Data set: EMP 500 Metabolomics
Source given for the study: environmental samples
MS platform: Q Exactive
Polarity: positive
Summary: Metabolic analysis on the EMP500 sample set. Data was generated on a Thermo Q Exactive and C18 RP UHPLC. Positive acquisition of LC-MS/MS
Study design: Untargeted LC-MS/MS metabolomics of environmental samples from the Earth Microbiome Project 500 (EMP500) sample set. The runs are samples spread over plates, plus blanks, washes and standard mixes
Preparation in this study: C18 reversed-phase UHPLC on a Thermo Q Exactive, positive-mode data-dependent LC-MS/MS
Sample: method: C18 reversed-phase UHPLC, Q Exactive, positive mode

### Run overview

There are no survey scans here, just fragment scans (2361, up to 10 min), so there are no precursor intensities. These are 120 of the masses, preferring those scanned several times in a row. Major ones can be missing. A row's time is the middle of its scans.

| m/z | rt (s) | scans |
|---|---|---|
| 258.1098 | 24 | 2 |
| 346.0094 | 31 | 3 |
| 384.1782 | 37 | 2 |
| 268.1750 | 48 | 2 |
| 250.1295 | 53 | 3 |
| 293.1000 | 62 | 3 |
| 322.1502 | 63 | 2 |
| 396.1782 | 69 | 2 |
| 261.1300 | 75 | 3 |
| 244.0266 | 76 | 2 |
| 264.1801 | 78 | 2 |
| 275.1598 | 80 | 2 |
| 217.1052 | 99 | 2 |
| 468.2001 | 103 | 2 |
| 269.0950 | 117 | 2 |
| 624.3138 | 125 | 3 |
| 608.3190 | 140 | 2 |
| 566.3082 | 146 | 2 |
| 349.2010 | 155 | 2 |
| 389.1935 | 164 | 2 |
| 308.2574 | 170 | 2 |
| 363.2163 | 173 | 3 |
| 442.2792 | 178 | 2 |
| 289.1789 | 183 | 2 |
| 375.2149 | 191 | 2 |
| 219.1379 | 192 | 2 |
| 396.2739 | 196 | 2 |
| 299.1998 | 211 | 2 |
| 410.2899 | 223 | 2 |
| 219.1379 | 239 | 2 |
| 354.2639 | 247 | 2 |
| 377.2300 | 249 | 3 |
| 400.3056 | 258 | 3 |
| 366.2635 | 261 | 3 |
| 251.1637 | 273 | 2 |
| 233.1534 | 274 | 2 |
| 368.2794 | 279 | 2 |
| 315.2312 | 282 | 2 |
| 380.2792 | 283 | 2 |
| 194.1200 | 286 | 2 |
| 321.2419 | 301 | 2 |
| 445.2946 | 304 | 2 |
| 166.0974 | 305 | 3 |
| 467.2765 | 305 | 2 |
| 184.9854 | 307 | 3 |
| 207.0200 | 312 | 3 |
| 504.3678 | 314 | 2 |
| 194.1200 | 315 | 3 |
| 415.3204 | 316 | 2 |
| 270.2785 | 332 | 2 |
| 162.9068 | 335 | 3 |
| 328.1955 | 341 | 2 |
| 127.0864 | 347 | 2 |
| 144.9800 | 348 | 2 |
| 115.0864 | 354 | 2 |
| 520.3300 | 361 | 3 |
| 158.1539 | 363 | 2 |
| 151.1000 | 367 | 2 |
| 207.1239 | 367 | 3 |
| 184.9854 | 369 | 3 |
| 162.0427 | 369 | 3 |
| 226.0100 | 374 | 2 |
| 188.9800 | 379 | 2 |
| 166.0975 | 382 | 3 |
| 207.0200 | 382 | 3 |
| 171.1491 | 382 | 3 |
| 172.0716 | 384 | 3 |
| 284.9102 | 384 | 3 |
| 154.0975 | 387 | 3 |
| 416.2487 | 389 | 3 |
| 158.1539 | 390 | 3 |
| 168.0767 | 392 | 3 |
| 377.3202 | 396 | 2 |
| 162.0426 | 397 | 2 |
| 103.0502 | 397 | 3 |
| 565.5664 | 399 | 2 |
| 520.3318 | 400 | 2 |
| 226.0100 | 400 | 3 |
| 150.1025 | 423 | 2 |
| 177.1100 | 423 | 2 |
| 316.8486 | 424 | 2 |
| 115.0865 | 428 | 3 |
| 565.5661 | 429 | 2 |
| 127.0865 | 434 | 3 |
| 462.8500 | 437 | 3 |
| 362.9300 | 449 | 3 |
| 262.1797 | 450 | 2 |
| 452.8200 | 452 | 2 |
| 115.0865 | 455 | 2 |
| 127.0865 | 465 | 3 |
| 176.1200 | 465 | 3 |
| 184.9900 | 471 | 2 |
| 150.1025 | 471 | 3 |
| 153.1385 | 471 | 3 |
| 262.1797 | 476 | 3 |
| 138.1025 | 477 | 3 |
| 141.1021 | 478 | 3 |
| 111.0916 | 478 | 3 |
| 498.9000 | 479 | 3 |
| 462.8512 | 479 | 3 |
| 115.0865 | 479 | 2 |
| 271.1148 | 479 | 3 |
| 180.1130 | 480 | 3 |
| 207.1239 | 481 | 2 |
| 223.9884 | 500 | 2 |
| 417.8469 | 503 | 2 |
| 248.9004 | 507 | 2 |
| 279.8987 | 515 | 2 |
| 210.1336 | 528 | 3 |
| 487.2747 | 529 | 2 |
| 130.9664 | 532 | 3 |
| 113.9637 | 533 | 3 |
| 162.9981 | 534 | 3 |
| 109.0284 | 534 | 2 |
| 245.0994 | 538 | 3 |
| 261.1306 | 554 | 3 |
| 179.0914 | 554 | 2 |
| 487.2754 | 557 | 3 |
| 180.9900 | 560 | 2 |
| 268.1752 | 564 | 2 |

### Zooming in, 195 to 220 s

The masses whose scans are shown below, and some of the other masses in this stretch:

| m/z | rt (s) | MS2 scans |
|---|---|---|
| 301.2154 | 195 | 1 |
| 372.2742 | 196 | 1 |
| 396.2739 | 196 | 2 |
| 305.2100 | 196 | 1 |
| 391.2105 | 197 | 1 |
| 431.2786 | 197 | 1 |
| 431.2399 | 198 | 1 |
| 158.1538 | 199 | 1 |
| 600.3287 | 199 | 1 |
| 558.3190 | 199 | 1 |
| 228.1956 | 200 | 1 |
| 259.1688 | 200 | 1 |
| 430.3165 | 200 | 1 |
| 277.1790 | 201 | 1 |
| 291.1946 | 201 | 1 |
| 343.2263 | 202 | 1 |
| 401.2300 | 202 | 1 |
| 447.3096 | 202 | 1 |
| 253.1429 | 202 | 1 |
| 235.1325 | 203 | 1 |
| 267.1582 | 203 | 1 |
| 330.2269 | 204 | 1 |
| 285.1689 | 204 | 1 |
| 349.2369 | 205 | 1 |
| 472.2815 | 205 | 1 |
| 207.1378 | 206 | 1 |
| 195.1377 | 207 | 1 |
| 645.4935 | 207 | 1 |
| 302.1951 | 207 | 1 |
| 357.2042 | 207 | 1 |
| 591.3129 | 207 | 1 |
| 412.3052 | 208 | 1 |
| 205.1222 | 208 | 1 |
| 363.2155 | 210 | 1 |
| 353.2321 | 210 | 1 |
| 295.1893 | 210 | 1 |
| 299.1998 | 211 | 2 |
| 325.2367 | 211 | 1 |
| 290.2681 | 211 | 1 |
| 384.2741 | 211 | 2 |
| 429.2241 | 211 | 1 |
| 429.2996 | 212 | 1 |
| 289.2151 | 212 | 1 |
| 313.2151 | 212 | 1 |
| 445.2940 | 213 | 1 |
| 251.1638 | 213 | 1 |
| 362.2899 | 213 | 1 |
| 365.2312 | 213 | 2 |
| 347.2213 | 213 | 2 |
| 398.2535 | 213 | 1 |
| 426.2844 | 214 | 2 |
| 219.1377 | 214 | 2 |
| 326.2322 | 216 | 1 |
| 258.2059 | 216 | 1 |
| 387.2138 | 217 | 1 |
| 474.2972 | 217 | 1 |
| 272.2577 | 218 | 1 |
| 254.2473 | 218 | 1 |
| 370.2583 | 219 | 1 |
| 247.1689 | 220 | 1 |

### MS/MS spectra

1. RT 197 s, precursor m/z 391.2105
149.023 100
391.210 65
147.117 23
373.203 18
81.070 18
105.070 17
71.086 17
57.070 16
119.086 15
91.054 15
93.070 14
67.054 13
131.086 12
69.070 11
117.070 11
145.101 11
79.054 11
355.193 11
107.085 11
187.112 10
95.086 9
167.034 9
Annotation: Ion formula probably C22H31O6+.
Annotated peaks: 57.070: C4H9+; 67.054: C5H7+; 69.070: C5H9+; 71.086: C5H11+; 79.054: C6H7+; 81.070: C6H9+; 91.054: C7H7+; 93.070: C7H9+; 95.086: C7H11+; 105.070: C8H9+; 107.085: C8H11+; 117.070: C9H9+; 119.086: C9H11+; 131.086: C10H11+; 145.101: C11H13+; 147.117: C11H15+; 149.023: C8H5O3+; 167.034: C8H7O4+; 187.112: C13H15O+; 391.210: C22H31O6+ precursor

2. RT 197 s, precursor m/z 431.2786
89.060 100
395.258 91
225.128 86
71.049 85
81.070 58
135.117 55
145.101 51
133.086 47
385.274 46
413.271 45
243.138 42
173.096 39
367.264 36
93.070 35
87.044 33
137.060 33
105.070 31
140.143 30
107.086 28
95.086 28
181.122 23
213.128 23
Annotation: C26H39O5+; most likely C26H38O5 as [M+H]+. No structure assigned.
Annotated peaks: 71.049: C4H7O+; 81.070: C6H9+; 87.044: C4H7O2+; 93.070: C7H9+; 95.086: C7H11+; 105.070: C8H9+; 107.086: C8H11+; 135.117: C10H15+; 137.060: C8H9O2+; 145.101: C11H13+; 173.096: C12H13O+; 181.122: C11H17O2+; 213.128: C15H17O+; 225.128: C16H17O+; 243.138: C16H19O2+; 367.264: C25H35O2+ (CH2O2 + H2O lost); 385.274: C25H37O3+ (CH2O2 lost); 395.258: C26H35O3+ (2 H2O lost); 413.271: C26H37O4+ (H2O lost)

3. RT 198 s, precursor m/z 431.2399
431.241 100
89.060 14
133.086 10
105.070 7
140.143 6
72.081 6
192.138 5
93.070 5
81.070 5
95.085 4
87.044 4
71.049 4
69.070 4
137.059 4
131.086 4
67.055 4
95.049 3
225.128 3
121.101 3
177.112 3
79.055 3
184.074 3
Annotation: Ion formula probably C23H36NaO6+. This scan alone may not settle the call.
Annotated peaks: 67.055: C5H7+; 69.070: C5H9+; 71.049: C4H7O+; 79.055: C6H7+; 81.070: C6H9+; 87.044: C4H7O2+; 93.070: C7H9+; 95.049: C6H7O+; 95.085: C7H11+; 105.070: C8H9+; 121.101: C9H13+; 131.086: C10H11+; 137.059: C8H9O2+; 225.128: C16H17O+; 431.241: C23H36NaO6+ precursor

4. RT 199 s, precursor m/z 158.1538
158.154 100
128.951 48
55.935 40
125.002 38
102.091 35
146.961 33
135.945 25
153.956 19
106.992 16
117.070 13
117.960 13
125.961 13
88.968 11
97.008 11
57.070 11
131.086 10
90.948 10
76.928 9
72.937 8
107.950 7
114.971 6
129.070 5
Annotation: C9H20NO+; most likely C9H19NO as [M+H]+. No structure assigned. Some main peaks are unassigned, so the spectrum may be mixed.

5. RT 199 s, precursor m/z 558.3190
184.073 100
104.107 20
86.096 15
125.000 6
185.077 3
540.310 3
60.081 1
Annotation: Tentatively the lipid LPC 20:5;O (C28H48NO8P, [M+H]+).
Annotated peaks: 86.096: C5H12N+; 104.107: C5H14NO+; 125.000: C2H6O4P+; 184.073: C5H15NO4P+

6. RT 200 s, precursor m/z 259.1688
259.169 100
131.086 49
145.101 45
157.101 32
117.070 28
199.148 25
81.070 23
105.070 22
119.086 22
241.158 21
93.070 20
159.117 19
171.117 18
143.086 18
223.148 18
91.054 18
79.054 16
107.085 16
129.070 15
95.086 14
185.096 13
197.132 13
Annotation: Composition C17H23O2+; not identified further.
Annotated peaks: 79.054: C6H7+; 81.070: C6H9+; 91.054: C7H7+; 93.070: C7H9+; 95.086: C7H11+; 105.070: C8H9+; 107.085: C8H11+; 117.070: C9H9+; 119.086: C9H11+; 129.070: C10H9+; 131.086: C10H11+; 143.086: C11H11+; 145.101: C11H13+; 157.101: C12H13+; 159.117: C12H15+; 171.117: C13H15+ (C4H8O2 lost); 185.096: C13H13O+ (C4H10O lost); 197.132: C15H17+ (C2H6O2 lost); 199.148: C15H19+ (C2H4O2 lost); 223.148: C17H19+ (2 H2O lost); 241.158: C17H21O+ (H2O lost); 259.169: C17H23O2+ precursor

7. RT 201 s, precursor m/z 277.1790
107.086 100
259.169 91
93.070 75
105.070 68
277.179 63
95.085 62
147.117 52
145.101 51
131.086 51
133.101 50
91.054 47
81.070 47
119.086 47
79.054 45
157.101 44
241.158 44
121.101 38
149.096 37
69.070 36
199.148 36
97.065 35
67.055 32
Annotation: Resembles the [M+H-2H2O]+ spectrum of FA 18:2;O3 (m/z 293.2111); the precursor differs by -CH4. That gives C17H25O3+. The link is tentative.
Annotated peaks: 67.055: C5H7+; 69.070: C5H9+; 79.054: C6H7+; 81.070: C6H9+; 91.054: C7H7+; 93.070: C7H9+; 95.085: C7H11+; 97.065: C6H9O+; 105.070: C8H9+; 107.086: C8H11+; 119.086: C9H11+; 121.101: C9H13+; 131.086: C10H11+; 133.101: C10H13+; 145.101: C11H13+; 147.117: C11H15+; 149.096: C10H13O+; 157.101: C12H13+; 241.158: C17H21O+ (2 H2O lost); 259.169: C17H23O2+ (H2O lost); 277.179: C17H25O3+ precursor

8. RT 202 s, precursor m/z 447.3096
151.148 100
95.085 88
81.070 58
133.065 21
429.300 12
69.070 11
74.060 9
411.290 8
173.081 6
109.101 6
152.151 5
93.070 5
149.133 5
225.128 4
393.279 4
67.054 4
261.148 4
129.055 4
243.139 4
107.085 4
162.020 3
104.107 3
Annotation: Composition C27H43O5+; not identified further.
Annotated peaks: 69.070: C5H9+; 81.070: C6H9+; 93.070: C7H9+; 95.085: C7H11+; 109.101: C8H13+; 133.065: C9H9O+; 149.133: C11H17+; 151.148: C11H19+; 173.081: C8H13O4+; 225.128: C16H17O+; 393.279: C27H37O2+ (3 H2O lost); 411.290: C27H39O3+ (2 H2O lost); 429.300: C27H41O4+ (H2O lost)

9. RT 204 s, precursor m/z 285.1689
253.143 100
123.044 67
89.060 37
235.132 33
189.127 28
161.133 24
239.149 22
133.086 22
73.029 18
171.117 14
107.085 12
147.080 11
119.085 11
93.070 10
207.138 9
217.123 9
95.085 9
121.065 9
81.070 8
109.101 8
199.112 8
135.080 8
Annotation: C15H25O5+; most likely C15H24O5 as [M+H]+. No structure assigned.
Annotated peaks: 73.029: C3H5O2+; 81.070: C6H9+; 89.060: C4H9O2+; 93.070: C7H9+; 95.085: C7H11+; 107.085: C8H11+; 109.101: C8H13+; 119.085: C9H11+; 121.065: C8H9O+; 123.044: C7H7O2+; 133.086: C6H13O3+; 135.080: C9H11O+; 147.080: C10H11O+; 161.133: C12H17+; 171.117: C13H15+; 189.127: C13H17O+; 199.112: C14H15O+; 207.138: C13H19O2+ (C2H6O3 lost); 217.123: C14H17O2+; 235.132: C14H19O3+; 253.143: C14H21O4+ (CH4O lost)

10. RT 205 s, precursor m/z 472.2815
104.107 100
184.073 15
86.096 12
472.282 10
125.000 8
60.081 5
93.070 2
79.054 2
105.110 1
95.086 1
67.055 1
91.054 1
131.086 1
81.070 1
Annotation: Formula candidates: C24H43NO6P+ 0.59. Top candidate: [M+H]+ of C24H42NO6P. Under C24H43NO6P+: assigned ions: 184.073 C5H15NO4P+, 125.000 C2H6O4P+, 104.107 C5H14NO+, 86.096 C5H12N+, 60.081 C3H10N+.

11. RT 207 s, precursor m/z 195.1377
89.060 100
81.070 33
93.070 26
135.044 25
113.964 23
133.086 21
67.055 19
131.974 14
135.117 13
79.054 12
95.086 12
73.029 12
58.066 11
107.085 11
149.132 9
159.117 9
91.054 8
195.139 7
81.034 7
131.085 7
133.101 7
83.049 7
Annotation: Composition C12H19O2+; not identified further.
Annotated peaks: 67.055: C5H7+; 73.029: C3H5O2+; 79.054: C6H7+; 81.034: C5H5O+; 81.070: C6H9+; 83.049: C5H7O+; 91.054: C7H7+; 93.070: C7H9+; 95.086: C7H11+; 107.085: C8H11+ (C4H8O2 lost); 131.085: C10H11+; 133.101: C10H13+ (C2H6O2 lost); 135.117: C10H15+ (C2H4O2 lost); 149.132: C11H17+ (CH2O2 lost); 159.117: C12H15+ (2 H2O lost); 195.139: C12H19O2+ precursor

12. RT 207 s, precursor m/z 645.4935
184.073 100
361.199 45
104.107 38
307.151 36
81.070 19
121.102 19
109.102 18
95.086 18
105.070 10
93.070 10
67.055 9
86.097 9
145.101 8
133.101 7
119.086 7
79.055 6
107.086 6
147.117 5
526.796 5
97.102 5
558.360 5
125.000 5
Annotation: Fragments are those of a sphingomyelin. Mass fits SM 30:2;O2, C35H69N2O6P, as [M+H]+.
Annotated peaks: 67.055: C5H7+; 79.055: C6H7+; 81.070: C6H9+; 86.097: C5H12N+; 93.070: C7H9+; 95.086: C7H11+; 97.102: C7H13+; 104.107: C5H14NO+; 105.070: C8H9+; 107.086: C8H11+; 109.102: C8H13+; 119.086: C9H11+; 121.102: C9H13+; 125.000: C2H6O4P+; 133.101: C10H13+; 145.101: C11H13+; 147.117: C11H15+; 184.073: C5H15NO4P+

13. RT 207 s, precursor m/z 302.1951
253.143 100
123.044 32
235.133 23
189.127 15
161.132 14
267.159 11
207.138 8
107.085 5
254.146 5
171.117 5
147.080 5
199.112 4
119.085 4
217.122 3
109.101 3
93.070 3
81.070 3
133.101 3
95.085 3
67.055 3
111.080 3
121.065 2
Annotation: Elutes with scan 9, and together they fit one molecule, C15H24O5, as [M+H]+ there and [M+NH4]+ here. So this ion is probably C15H28NO5+.
Annotated peaks: 107.085: C8H11+; 123.044: C7H7O2+; 147.080: C10H11O+; 161.132: C12H17+; 171.117: C13H15+; 189.127: C13H17O+; 207.138: C13H19O2+; 235.133: C14H19O3+; 253.143: C14H21O4+; 267.159: C15H23O4+ (H2O + NH3 lost)

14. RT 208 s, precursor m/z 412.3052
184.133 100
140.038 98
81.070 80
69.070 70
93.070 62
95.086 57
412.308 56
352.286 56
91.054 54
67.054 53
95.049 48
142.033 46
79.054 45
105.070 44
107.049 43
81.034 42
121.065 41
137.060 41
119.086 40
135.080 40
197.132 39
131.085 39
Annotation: Composition C23H42NO5+; not identified further.
Annotated peaks: 67.054: C5H7+; 69.070: C5H9+; 79.054: C6H7+; 81.034: C5H5O+; 81.070: C6H9+; 91.054: C7H7+; 93.070: C7H9+; 95.049: C6H7O+; 95.086: C7H11+; 105.070: C8H9+; 107.049: C7H7O+; 119.086: C9H11+; 121.065: C8H9O+; 131.085: C10H11+; 135.080: C9H11O+; 137.060: C8H9O2+; 184.133: C10H18NO2+; 197.132: C15H17+; 352.286: C21H38NO3+ (C2H4O2 lost); 412.308: C23H42NO5+ precursor

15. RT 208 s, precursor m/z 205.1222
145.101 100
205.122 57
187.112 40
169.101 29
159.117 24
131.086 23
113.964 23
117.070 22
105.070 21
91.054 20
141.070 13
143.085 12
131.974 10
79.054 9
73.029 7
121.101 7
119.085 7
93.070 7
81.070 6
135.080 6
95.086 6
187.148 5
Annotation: Composition C13H17O2+; not identified further.
Annotated peaks: 73.029: C3H5O2+; 79.054: C6H7+; 81.070: C6H9+; 91.054: C7H7+; 93.070: C7H9+; 95.086: C7H11+; 105.070: C8H9+; 117.070: C9H9+ (C4H8O2 lost); 119.085: C9H11+ (C4H6O2 lost); 121.101: C9H13+ (C4H4O2 lost); 131.086: C10H11+ (C3H6O2 lost); 135.080: C9H11O+ (C4H6O lost); 141.070: C11H9+; 143.085: C11H11+ (C2H6O2 lost); 145.101: C11H13+ (C2H4O2 lost); 159.117: C12H15+ (CH2O2 lost); 169.101: C13H13+ (2 H2O lost); 187.112: C13H15O+ (H2O lost); 205.122: C13H17O2+ precursor

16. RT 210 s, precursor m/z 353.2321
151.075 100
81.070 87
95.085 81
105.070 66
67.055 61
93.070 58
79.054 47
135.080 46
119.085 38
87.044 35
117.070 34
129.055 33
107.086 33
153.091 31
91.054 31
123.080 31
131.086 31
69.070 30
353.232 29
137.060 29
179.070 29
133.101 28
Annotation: C20H33O5+; most likely C20H32O5 as [M+H]+. No structure assigned.
Annotated peaks: 67.055: C5H7+; 69.070: C5H9+; 79.054: C6H7+; 81.070: C6H9+; 87.044: C4H7O2+; 91.054: C7H7+; 93.070: C7H9+; 95.085: C7H11+; 105.070: C8H9+; 107.086: C8H11+; 117.070: C9H9+; 119.085: C9H11+; 123.080: C8H11O+; 129.055: C6H9O3+; 131.086: C10H11+; 133.101: C10H13+; 135.080: C9H11O+; 137.060: C8H9O2+; 151.075: C9H11O2+; 153.091: C9H13O2+; 179.070: C10H11O3+; 353.232: C20H33O5+ precursor

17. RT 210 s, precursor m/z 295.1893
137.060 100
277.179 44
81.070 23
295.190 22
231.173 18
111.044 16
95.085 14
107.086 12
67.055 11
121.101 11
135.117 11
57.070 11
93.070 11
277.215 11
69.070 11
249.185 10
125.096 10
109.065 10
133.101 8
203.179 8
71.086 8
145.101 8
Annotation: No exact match. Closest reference: FA 18:2;O3 ([M+H-2H2O]+ 293.2111), shifted by +1.9793 (+O -CH2). Ion formula C17H27O4+. The scaffold is a hypothesis.
Annotated peaks: 67.055: C5H7+; 69.070: C5H9+; 81.070: C6H9+; 93.070: C7H9+; 95.085: C7H11+; 107.086: C8H11+; 109.065: C7H9O+; 111.044: C6H7O2+; 121.101: C9H13+; 125.096: C8H13O+; 133.101: C10H13+; 135.117: C10H15+; 137.060: C8H9O2+; 145.101: C11H13+; 231.173: C16H23O+ (CH2O2 + H2O lost); 249.185: C16H25O2+ (CH2O2 lost); 277.179: C17H25O3+ (H2O lost); 295.190: C17H27O4+ precursor

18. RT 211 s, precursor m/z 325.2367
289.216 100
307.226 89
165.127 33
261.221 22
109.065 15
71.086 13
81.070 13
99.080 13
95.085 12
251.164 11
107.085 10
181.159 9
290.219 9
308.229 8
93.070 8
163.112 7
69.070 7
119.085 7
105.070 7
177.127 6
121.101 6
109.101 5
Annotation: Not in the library, but it fragments like FA 18:2;O offset by +27.9949 = +CO. So [M+H]+ of C19H32O4. The scaffold is a hypothesis.
Annotated peaks: 81.070: C6H9+; 93.070: C7H9+; 95.085: C7H11+; 99.080: C6H11O+; 105.070: C8H9+; 107.085: C8H11+; 109.065: C7H9O+; 109.101: C8H13+; 119.085: C9H11+; 121.101: C9H13+; 163.112: C11H15O+; 165.127: C11H17O+; 177.127: C12H17O+; 181.159: C12H21O+; 251.164: C15H23O3+ (C4H10O lost); 261.221: C18H29O+ (CH2O2 + H2O lost); 289.216: C19H29O2+ (2 H2O lost); 307.226: C19H31O3+ (H2O lost)

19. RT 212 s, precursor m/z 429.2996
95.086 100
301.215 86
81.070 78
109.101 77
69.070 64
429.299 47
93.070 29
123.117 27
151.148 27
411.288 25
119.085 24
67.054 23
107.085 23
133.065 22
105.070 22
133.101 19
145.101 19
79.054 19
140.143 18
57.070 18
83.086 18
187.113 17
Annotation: Composition C27H41O4+; not identified further.
Annotated peaks: 57.070: C4H9+; 67.054: C5H7+; 69.070: C5H9+; 79.054: C6H7+; 81.070: C6H9+; 83.086: C6H11+; 93.070: C7H9+; 95.086: C7H11+; 105.070: C8H9+; 107.085: C8H11+; 109.101: C8H13+; 119.085: C9H11+; 123.117: C9H15+; 133.065: C9H9O+; 133.101: C10H13+; 145.101: C11H13+; 151.148: C11H19+; 187.113: C13H15O+; 301.215: C20H29O2+; 411.288: C27H39O3+ (H2O lost); 429.299: C27H41O4+ precursor

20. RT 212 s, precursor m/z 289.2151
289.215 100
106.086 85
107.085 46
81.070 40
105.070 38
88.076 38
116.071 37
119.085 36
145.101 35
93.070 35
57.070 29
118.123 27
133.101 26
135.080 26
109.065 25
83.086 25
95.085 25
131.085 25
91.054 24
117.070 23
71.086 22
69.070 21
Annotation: Appears at about the same time as scan 18, and the two masses fit one molecule, C19H32O4, as [M+H]+ there and [M+H-2H2O]+ here. That would make the ion C19H29O2+.
Annotated peaks: 57.070: C4H9+; 69.070: C5H9+; 71.086: C5H11+; 81.070: C6H9+; 83.086: C6H11+; 91.054: C7H7+; 93.070: C7H9+; 95.085: C7H11+; 105.070: C8H9+; 107.085: C8H11+; 109.065: C7H9O+; 117.070: C9H9+; 119.085: C9H11+; 131.085: C10H11+; 133.101: C10H13+; 135.080: C9H11O+; 145.101: C11H13+; 289.215: C19H29O2+ precursor

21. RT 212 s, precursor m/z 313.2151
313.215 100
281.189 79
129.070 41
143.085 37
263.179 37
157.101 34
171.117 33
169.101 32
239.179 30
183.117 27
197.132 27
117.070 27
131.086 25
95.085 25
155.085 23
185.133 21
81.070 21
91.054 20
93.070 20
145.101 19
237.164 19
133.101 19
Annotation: Composition C21H29O2+; not identified further.
Annotated peaks: 81.070: C6H9+; 91.054: C7H7+; 93.070: C7H9+; 95.085: C7H11+; 117.070: C9H9+; 129.070: C10H9+; 131.086: C10H11+; 133.101: C10H13+; 143.085: C11H11+; 145.101: C11H13+; 155.085: C12H11+; 157.101: C12H13+; 169.101: C13H13+; 171.117: C13H15+; 183.117: C14H15+; 185.133: C14H17+; 197.132: C15H17+; 237.164: C18H21+ (C3H8O2 lost); 239.179: C18H23+ (C3H6O2 lost); 263.179: C20H23+; 281.189: C20H25O+ (CH4O lost); 313.215: C21H29O2+ precursor

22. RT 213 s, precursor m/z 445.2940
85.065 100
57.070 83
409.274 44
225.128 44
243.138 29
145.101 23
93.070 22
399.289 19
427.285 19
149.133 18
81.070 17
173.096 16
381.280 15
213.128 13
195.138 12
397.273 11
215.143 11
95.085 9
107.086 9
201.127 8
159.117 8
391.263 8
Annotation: Composition C27H41O5+; not identified further.
Annotated peaks: 57.070: C4H9+; 81.070: C6H9+; 85.065: C5H9O+; 93.070: C7H9+; 95.085: C7H11+; 107.086: C8H11+; 145.101: C11H13+; 149.133: C11H17+; 159.117: C12H15+; 173.096: C12H13O+; 195.138: C12H19O2+; 201.127: C14H17O+; 213.128: C15H17O+; 215.143: C15H19O+; 225.128: C16H17O+; 243.138: C16H19O2+; 381.280: C26H37O2+ (CH2O2 + H2O lost); 391.263: C27H35O2+ (3 H2O lost); 397.273: C26H37O3+ (CH4O2 lost); 399.289: C26H39O3+ (CH2O2 lost); 409.274: C27H37O3+ (2 H2O lost); 427.285: C27H39O4+ (H2O lost)

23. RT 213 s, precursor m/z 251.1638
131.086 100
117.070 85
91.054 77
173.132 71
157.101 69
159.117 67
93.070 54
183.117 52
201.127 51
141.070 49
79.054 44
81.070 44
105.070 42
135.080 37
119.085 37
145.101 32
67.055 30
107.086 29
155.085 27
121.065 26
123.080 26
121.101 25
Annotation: Composition C15H23O3+; not identified further.
Annotated peaks: 67.055: C5H7+; 79.054: C6H7+; 81.070: C6H9+; 91.054: C7H7+; 93.070: C7H9+; 105.070: C8H9+; 107.086: C8H11+; 117.070: C9H9+; 119.085: C9H11+; 121.065: C8H9O+; 121.101: C9H13+; 123.080: C8H11O+; 131.086: C10H11+; 135.080: C9H11O+; 145.101: C11H13+; 155.085: C12H11+; 157.101: C12H13+; 159.117: C12H15+ (C3H8O3 lost); 173.132: C13H17+ (C2H6O3 lost); 183.117: C14H15+; 201.127: C14H17O+

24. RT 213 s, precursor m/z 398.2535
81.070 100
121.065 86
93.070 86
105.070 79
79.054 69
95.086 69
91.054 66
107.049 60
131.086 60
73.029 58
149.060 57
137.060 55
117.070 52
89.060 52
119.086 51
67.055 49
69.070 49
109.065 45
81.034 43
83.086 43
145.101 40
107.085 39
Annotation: C21H36NO6+; most likely C21H32O6 as [M+NH4]+. No structure assigned.
Annotated peaks: 67.055: C5H7+; 69.070: C5H9+; 73.029: C3H5O2+; 79.054: C6H7+; 81.034: C5H5O+; 81.070: C6H9+; 83.086: C6H11+; 91.054: C7H7+; 93.070: C7H9+; 95.086: C7H11+; 105.070: C8H9+; 107.049: C7H7O+; 107.085: C8H11+; 109.065: C7H9O+; 117.070: C9H9+; 119.086: C9H11+; 121.065: C8H9O+; 131.086: C10H11+; 137.060: C8H9O2+; 145.101: C11H13+; 149.060: C9H9O2+

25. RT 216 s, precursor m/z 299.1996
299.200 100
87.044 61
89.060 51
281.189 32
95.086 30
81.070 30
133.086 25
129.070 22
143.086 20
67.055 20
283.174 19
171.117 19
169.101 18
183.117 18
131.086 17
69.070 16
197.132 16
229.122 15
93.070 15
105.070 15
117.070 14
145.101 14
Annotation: Composition C20H27O2+; not identified further.
Annotated peaks: 67.055: C5H7+; 69.070: C5H9+; 81.070: C6H9+; 87.044: C4H7O2+; 93.070: C7H9+; 95.086: C7H11+; 105.070: C8H9+; 117.070: C9H9+; 129.070: C10H9+; 131.086: C10H11+; 143.086: C11H11+; 145.101: C11H13+; 169.101: C13H13+; 171.117: C13H15+; 183.117: C14H15+; 197.132: C15H17+; 229.122: C15H17O2+ (C5H10 lost); 281.189: C20H25O+ (H2O lost); 299.200: C20H27O2+ precursor

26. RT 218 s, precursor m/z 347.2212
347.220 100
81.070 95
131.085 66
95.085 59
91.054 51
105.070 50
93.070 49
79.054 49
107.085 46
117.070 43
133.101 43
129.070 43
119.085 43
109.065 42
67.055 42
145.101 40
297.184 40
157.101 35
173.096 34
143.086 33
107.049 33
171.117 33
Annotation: Composition C21H31O4+; not identified further.
Annotated peaks: 67.055: C5H7+; 79.054: C6H7+; 81.070: C6H9+; 91.054: C7H7+; 93.070: C7H9+; 95.085: C7H11+; 105.070: C8H9+; 107.049: C7H7O+; 107.085: C8H11+; 109.065: C7H9O+; 117.070: C9H9+; 119.085: C9H11+; 129.070: C10H9+; 131.085: C10H11+; 133.101: C10H13+; 143.086: C11H11+; 145.101: C11H13+; 157.101: C12H13+; 171.117: C13H15+; 173.096: C12H13O+; 297.184: C20H25O2+; 347.220: C21H31O4+ precursor

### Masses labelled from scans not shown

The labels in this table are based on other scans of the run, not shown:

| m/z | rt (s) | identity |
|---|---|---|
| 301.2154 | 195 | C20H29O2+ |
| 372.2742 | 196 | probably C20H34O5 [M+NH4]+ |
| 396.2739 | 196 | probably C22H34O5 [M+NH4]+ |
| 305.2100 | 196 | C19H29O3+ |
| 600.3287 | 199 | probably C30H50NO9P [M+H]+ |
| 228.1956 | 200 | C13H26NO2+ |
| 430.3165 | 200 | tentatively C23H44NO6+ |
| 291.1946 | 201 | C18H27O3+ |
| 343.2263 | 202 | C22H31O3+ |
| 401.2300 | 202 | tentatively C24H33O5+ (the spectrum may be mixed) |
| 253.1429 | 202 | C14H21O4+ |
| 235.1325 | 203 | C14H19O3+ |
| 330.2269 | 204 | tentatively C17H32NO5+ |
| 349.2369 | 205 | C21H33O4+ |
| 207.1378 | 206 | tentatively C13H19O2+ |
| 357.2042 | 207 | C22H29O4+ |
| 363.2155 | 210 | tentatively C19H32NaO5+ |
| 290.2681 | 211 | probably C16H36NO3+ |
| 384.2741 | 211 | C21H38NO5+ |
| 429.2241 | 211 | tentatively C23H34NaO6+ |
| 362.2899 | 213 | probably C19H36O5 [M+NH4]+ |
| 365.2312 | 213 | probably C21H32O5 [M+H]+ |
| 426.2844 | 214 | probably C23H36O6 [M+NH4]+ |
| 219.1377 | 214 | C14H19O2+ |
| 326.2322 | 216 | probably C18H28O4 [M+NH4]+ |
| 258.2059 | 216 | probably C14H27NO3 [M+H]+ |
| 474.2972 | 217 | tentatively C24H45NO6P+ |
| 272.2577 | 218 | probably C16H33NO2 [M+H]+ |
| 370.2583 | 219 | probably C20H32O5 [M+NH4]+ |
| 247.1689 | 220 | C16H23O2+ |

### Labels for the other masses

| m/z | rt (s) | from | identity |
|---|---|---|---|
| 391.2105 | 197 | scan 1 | tentatively C22H31O6+ |
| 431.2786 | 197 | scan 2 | probably C26H38O5 [M+H]+ |
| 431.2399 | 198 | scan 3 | tentatively C23H36NaO6+ |
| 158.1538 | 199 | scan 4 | probably C9H19NO [M+H]+ (the spectrum may be mixed) |
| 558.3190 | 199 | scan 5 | tentatively LPC 20:5;O, C28H48NO8P [M+H]+ |
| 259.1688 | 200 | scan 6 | C17H23O2+ |
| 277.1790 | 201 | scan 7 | C17H25O3+ |
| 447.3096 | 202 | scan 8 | C27H43O5+ |
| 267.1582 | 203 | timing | probably [M+H-H2O]+ of the molecule that gives 285.1689 (C15H24O5) |
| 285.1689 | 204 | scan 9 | probably C15H24O5 [M+H]+ |
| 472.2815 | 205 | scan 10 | not assigned |
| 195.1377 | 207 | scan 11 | C12H19O2+ |
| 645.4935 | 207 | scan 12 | SM 30:2;O2, C35H69N2O6P [M+H]+ |
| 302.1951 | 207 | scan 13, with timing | probably [M+NH4]+ of the molecule that gives 285.1689 (C15H24O5) |
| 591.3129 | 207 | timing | probably [2M+Na]+ of the molecule that gives 285.1689 (C15H24O5) |
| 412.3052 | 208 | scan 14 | C23H42NO5+ |
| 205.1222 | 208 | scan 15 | C13H17O2+ |
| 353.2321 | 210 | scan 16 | probably C20H32O5 [M+H]+ |
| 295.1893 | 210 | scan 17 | C17H27O4+ |
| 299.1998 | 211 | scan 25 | C20H27O2+ |
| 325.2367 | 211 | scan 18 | probably C19H32O4 [M+H]+ |
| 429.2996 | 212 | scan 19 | C27H41O4+ |
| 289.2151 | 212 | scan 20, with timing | probably [M+H-2H2O]+ of the molecule that gives 325.2367 (C19H32O4) |
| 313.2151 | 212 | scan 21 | C21H29O2+ |
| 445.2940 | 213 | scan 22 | C27H41O5+ |
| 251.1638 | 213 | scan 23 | C15H23O3+ |
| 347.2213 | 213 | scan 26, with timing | probably [M+H-H2O]+ of the molecule that gives 365.2312 (C21H32O5) |
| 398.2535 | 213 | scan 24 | probably C21H32O6 [M+NH4]+ |
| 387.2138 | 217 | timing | probably [M+Na]+ of the molecule that gives 365.2312 (C21H32O5) |
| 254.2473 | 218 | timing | probably [M+H-H2O]+ of the molecule that gives 272.2577 (C16H33NO2) |

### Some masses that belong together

- At 204 s, 4 masses probably come from one molecule, C15H24O5: 285.1689 [M+H]+, 302.1951 [M+NH4]+, 267.1582 [M+H-H2O]+ and 591.3129 [2M+Na]+.
- At 211 s, 2 masses probably come from one molecule, C19H32O4: 325.2367 [M+H]+ and 289.2151 [M+H-2H2O]+.
- At 213 s, 3 masses probably come from one molecule, C21H32O5: 365.2312 [M+H]+, 387.2138 [M+Na]+ and 347.2213 [M+H-H2O]+.
- At 218 s, 2 masses probably come from one molecule, C16H33NO2: 272.2577 [M+H]+ and 254.2473 [M+H-H2O]+.